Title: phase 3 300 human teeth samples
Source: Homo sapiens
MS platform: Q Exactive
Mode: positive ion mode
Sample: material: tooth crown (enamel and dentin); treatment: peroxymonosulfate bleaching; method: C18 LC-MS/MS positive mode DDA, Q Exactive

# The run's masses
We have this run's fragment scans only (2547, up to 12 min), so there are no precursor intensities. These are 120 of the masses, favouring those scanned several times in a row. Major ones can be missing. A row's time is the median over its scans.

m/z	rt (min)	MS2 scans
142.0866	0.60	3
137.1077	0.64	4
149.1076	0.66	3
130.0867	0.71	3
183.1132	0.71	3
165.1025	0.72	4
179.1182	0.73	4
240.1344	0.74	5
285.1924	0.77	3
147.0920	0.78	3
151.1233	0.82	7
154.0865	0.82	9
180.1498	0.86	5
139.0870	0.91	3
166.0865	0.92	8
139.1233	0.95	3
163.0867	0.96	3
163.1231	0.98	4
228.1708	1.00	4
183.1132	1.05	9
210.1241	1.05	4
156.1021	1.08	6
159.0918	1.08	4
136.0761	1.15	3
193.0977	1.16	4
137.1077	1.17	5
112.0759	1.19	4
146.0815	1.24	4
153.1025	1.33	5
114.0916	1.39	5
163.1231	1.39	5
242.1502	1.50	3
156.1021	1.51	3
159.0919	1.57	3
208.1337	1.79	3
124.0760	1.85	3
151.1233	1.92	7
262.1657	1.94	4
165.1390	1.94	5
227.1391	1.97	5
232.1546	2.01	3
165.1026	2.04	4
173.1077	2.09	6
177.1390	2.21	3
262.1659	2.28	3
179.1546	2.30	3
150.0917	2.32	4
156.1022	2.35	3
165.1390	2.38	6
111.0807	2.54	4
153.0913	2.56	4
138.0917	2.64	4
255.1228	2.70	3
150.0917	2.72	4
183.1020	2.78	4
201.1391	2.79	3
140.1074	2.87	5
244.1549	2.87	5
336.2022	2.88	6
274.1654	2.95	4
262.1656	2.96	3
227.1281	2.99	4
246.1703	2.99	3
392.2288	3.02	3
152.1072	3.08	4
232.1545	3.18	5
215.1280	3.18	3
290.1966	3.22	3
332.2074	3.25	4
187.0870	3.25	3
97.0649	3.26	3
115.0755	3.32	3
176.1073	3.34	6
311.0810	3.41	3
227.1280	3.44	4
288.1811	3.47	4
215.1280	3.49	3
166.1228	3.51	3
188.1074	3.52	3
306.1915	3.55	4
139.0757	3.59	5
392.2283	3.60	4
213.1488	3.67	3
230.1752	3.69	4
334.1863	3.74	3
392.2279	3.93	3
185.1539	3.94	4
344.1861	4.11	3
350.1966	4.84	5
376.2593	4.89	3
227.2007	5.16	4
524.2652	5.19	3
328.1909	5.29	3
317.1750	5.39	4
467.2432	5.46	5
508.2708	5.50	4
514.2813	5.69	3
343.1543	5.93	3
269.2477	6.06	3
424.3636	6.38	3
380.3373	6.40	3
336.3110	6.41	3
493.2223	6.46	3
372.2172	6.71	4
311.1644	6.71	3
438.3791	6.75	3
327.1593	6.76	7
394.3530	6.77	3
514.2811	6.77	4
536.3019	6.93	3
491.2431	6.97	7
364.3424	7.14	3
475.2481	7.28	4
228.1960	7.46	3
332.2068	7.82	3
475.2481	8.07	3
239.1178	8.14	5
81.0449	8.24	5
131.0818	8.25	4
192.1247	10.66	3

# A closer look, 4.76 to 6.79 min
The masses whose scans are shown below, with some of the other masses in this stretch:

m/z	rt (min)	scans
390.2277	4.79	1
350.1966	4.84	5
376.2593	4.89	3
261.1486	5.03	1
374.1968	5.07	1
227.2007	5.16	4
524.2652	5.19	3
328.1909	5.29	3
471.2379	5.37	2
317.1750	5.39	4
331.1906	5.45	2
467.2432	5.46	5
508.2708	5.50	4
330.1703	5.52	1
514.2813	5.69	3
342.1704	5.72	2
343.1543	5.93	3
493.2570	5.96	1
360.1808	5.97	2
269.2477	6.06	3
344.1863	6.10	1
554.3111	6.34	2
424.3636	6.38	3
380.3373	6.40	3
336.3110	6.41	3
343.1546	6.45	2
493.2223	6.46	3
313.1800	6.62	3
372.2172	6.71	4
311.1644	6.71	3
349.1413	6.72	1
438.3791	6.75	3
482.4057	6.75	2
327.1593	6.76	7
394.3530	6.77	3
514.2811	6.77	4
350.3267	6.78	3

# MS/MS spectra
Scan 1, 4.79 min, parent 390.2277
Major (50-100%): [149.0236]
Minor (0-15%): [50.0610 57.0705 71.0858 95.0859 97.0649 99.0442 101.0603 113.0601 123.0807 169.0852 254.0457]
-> Ion formula C22H32NO5+; adduct and structure open. (p = 0.93).
Peak assignments:
- m/z 57.0705 C4H9+
- m/z 71.0858 C5H11+
- m/z 95.0859 C7H11+
- m/z 97.0649 C6H9O+
- m/z 99.0442 C5H7O2+
- m/z 101.0603 C5H9O2+
- m/z 113.0601 C6H9O2+
- m/z 123.0807 C8H11O+
- m/z 149.0236 C8H5O3+

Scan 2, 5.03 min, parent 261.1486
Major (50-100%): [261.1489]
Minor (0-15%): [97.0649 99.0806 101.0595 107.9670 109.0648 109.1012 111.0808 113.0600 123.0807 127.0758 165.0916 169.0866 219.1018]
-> Ion formula C16H21O3+; adduct and structure open. (p = 1.00).
Peak assignments:
- m/z 97.0649 C6H9O+
- m/z 99.0806 C6H11O+
- m/z 101.0595 C5H9O2+
- m/z 109.0648 C7H9O+
- m/z 109.1012 C8H13+
- m/z 111.0808 C7H11O+
- m/z 113.0600 C6H9O2+
- m/z 123.0807 C8H11O+
- m/z 127.0758 C7H11O2+
- m/z 165.0916 C10H13O2+
- m/z 169.0866 C9H13O3+
- m/z 219.1018 C13H15O3+
- m/z 261.1489 C16H21O3+ precursor

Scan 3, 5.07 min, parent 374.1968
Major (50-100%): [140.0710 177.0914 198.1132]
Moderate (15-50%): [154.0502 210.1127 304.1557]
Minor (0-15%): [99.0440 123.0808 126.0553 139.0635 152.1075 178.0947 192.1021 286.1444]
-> Best ion formula, uncertain: C21H28NO5+. (p = 0.57).
Peak assignments:
- m/z 99.0440 C5H7O2+
- m/z 123.0808 C8H11O+
- m/z 126.0553 C6H8NO2+
- m/z 139.0635 C7H9NO2+•
- m/z 140.0710 C7H10NO2+
- m/z 152.1075 C9H14NO+
- m/z 154.0502 C7H8NO3+
- m/z 177.0914 C11H13O2+
- m/z 192.1021 C11H14NO2+
- m/z 198.1132 C10H16NO3+
- m/z 210.1127 C11H16NO3+
- m/z 286.1444 C17H20NO3+
- m/z 304.1557 C17H22NO4+

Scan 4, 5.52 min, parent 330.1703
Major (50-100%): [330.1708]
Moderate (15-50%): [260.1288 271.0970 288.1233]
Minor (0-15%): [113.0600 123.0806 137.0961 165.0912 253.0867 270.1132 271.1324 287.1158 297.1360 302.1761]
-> Ion C19H24NO4+, likely [M+H]+ of C19H23NO4; structure open. (p = 0.73).
Peak assignments:
- m/z 113.0600 C6H9O2+
- m/z 123.0806 C8H11O+
- m/z 137.0961 C9H13O+
- m/z 165.0912 C10H13O2+
- m/z 253.0867 C16H13O3+
- m/z 260.1288 C15H18NO3+
- m/z 270.1132 C16H16NO3+
- m/z 271.0970 C16H15O4+
- m/z 287.1158 C16H17NO4+•
- m/z 288.1233 C16H18NO4+
- m/z 297.1360 C18H19NO3+•
- m/z 302.1761 C18H24NO3+
- m/z 330.1708 C19H24NO4+ precursor

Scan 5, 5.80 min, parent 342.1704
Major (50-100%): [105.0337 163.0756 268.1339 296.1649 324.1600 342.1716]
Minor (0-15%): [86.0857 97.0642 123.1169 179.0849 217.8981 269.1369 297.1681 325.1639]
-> Ion formula C20H24NO4+; adduct and structure open. (p = 1.00).
Peak assignments:
- m/z 105.0337 C7H5O+
- m/z 163.0756 C10H11O2+
- m/z 179.0849 C14H11+
- m/z 268.1339 C17H18NO2+
- m/z 296.1649 C19H22NO2+
- m/z 324.1600 C20H22NO3+
- m/z 342.1716 C20H24NO4+ precursor

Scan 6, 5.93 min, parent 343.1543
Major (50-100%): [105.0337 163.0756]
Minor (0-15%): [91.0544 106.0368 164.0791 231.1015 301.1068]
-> Ion formula C20H23O5+; adduct and structure open. (p = 1.00). Class: Benzene and substituted derivatives.
Peak assignments:
- m/z 105.0337 C7H5O+
- m/z 163.0756 C10H11O2+
- m/z 231.1015 C14H15O3+
- m/z 301.1068 C17H17O5+

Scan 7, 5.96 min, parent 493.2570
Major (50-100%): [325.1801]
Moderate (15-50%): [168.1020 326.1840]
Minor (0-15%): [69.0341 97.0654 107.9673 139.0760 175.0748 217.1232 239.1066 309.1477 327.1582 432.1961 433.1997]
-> By mass alone: 139.0760 C8H11O2+, 97.0654 C6H9O+, 69.0341 C4H5O+. Formula: undetermined. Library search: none.

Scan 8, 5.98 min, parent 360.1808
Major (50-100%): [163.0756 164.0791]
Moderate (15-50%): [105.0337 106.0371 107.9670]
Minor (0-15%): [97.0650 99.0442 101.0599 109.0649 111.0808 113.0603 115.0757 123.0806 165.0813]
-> Likely Di(propylene glycol) dibenzoate, CC(COCC(C)OC(=O)c1ccccc1)OC(=O)c1ccccc1 or a close isomer (C20H22O5, [M+NH4]+). Much of the strong signal is not assigned to this ion.

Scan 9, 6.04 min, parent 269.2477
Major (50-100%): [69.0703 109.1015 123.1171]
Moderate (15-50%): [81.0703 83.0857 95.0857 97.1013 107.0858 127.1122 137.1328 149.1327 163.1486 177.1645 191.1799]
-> Ion C17H33O2+, likely [M+H]+ of C17H32O2; structure open. (p = 0.86).
Possible structures for C17H32O2 [M+H]+ (probability):
- CC(O)CC1C(C)(O)CCC2C(C)(C)CCCC21C (0.16)
- other (0.84)
Peak assignments:
- m/z 69.0703 C5H9+
- m/z 81.0703 C6H9+
- m/z 83.0857 C6H11+
- m/z 95.0857 C7H11+
- m/z 97.1013 C7H13+
- m/z 107.0858 C8H11+
- m/z 109.1015 C8H13+
- m/z 123.1171 C9H15+
- m/z 127.1122 C8H15O+
- m/z 137.1328 C10H17+
- m/z 191.1799 C14H23+

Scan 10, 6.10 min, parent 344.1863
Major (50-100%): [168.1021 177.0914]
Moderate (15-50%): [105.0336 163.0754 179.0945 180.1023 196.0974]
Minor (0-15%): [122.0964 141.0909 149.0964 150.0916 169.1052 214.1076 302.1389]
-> Best ion formula, uncertain: C20H26NO4+. (p = 0.80).
Peak assignments:
- m/z 105.0336 C7H5O+
- m/z 122.0964 C8H12N+
- m/z 141.0909 C8H13O2+
- m/z 149.0964 C10H13O+
- m/z 150.0916 C9H12NO+
- m/z 163.0754 C10H11O2+
- m/z 168.1021 C9H14NO2+
- m/z 177.0914 C11H13O2+
- m/z 180.1023 C10H14NO2+
- m/z 196.0974 C10H14NO3+
- m/z 214.1076 C10H16NO4+
- m/z 302.1389 C17H20NO4+

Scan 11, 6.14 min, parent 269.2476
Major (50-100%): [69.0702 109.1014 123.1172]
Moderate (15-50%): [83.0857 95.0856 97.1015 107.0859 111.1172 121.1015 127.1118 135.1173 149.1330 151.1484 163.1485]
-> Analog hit: FA 16:1 | [M+H]+ | delta +14.0157 | +CH2. So [M+H]+ of C17H32O2. Likely change: one more CH2 (methylated form or homolog). Treat the relationship as a lead only.
Peak assignments:
- m/z 69.0702 C5H9+
- m/z 83.0857 C6H11+
- m/z 95.0856 C7H11+
- m/z 97.1015 C7H13+
- m/z 107.0859 C8H11+
- m/z 109.1014 C8H13+
- m/z 111.1172 C8H15+
- m/z 121.1015 C9H13+
- m/z 123.1172 C9H15+
- m/z 127.1118 C8H15O+
- m/z 135.1173 C10H15+
- m/z 151.1484 C11H19+

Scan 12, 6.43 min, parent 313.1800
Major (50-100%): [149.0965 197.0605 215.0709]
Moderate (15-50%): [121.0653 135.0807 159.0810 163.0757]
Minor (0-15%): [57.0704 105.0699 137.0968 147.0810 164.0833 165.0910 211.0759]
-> Ion formula C20H25O3+; adduct and structure open. (p = 0.99).
Peak assignments:
- m/z 57.0704 C4H9+
- m/z 105.0699 C8H9+
- m/z 121.0653 C8H9O+
- m/z 135.0807 C9H11O+
- m/z 137.0968 C9H13O+
- m/z 147.0810 C10H11O+
- m/z 149.0965 C10H13O+
- m/z 159.0810 C11H11O+
- m/z 163.0757 C10H11O2+
- m/z 164.0833 C10H12O2+•
- m/z 165.0910 C10H13O2+
- m/z 197.0605 C13H9O2+
- m/z 211.0759 C14H11O2+
- m/z 215.0709 C13H11O3+

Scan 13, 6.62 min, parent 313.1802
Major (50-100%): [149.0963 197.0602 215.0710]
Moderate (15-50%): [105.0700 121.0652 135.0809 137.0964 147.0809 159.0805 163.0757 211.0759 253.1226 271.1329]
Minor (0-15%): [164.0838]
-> Ion formula C20H25O3+; adduct and structure open. (p = 0.99).
Peak assignments:
- m/z 105.0700 C8H9+
- m/z 121.0652 C8H9O+
- m/z 135.0809 C9H11O+
- m/z 137.0964 C9H13O+
- m/z 147.0809 C10H11O+
- m/z 149.0963 C10H13O+
- m/z 159.0805 C11H11O+
- m/z 163.0757 C10H11O2+
- m/z 164.0838 C10H12O2+•
- m/z 197.0602 C13H9O2+
- m/z 211.0759 C14H11O2+
- m/z 215.0710 C13H11O3+
- m/z 253.1226 C17H17O2+
- m/z 271.1329 C17H19O3+

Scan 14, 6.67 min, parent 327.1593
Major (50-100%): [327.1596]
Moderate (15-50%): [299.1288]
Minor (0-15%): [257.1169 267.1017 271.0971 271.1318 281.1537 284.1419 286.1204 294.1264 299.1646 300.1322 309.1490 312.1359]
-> Ion formula C20H23O4+; adduct and structure open. (p = 1.00).
Peak assignments:
- m/z 257.1169 C16H17O3+
- m/z 267.1017 C17H15O3+
- m/z 271.0971 C16H15O4+
- m/z 281.1537 C19H21O2+
- m/z 284.1419 C18H20O3+•
- m/z 299.1288 C18H19O4+
- m/z 299.1646 C19H23O3+
- m/z 309.1490 C20H21O3+
- m/z 312.1359 C19H20O4+•
- m/z 327.1596 C20H23O4+ precursor

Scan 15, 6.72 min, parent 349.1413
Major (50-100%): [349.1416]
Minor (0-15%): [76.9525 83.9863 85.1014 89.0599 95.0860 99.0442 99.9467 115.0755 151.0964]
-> Ion formula C20H22NaO4+; adduct and structure open. This ion alone may not settle the call. (p = 0.97).
Peak assignments:
- m/z 85.1014 C6H13+
- m/z 95.0860 C7H11+
- m/z 99.0442 C5H7O2+
- m/z 115.0755 C6H11O2+
- m/z 151.0964 C6H15O4+
- m/z 349.1416 C20H22NaO4+ precursor

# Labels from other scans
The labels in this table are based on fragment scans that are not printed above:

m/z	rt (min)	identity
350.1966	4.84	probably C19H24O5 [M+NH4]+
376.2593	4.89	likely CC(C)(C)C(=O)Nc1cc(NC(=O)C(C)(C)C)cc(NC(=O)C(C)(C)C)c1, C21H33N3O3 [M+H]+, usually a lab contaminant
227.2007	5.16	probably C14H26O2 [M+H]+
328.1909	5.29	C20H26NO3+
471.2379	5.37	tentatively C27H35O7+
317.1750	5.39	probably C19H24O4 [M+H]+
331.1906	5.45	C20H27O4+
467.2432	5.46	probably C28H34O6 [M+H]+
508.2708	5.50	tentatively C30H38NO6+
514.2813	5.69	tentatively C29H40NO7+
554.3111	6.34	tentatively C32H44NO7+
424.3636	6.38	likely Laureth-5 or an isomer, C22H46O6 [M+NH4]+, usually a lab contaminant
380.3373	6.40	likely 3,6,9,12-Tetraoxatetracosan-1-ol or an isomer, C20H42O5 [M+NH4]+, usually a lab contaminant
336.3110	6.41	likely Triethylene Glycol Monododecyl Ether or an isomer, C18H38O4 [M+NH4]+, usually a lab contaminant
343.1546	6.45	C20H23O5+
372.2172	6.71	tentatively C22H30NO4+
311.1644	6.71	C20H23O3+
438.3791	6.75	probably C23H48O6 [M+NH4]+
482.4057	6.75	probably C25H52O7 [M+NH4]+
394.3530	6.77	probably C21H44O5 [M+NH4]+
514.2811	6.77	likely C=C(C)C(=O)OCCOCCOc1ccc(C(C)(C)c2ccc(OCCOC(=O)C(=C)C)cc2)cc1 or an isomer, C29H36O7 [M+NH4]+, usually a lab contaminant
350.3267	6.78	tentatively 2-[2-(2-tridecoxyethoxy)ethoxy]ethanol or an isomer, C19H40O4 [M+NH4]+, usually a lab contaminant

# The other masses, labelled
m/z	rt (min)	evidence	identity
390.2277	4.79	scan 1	C22H32NO5+
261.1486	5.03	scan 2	C16H21O3+
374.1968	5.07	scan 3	tentatively C21H28NO5+
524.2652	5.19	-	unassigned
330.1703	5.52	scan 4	probably C19H23NO4 [M+H]+
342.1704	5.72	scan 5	C20H24NO4+
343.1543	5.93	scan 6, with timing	probably [M+H]+ of the molecule that gives 360.1808 (likely Di(propylene glycol) dibenzoate or an isomer), usually a lab contaminant
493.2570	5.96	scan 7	unassigned
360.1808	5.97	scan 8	likely Di(propylene glycol) dibenzoate or an isomer, C20H22O5 [M+NH4]+ (the spectrum may be mixed), usually a lab contaminant
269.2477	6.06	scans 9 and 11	probably C17H32O2 [M+H]+
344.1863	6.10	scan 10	tentatively C20H26NO4+
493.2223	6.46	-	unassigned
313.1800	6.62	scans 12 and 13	C20H25O3+
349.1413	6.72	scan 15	probably C20H22NaO4+
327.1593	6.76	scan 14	C20H23O4+

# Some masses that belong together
- At 5.97 min, 2 masses probably come from one molecule, likely Di(propylene glycol) dibenzoate or an isomer (C20H22O5), usually a lab contaminant: 360.1808 [M+NH4]+ and 343.1543 [M+H]+.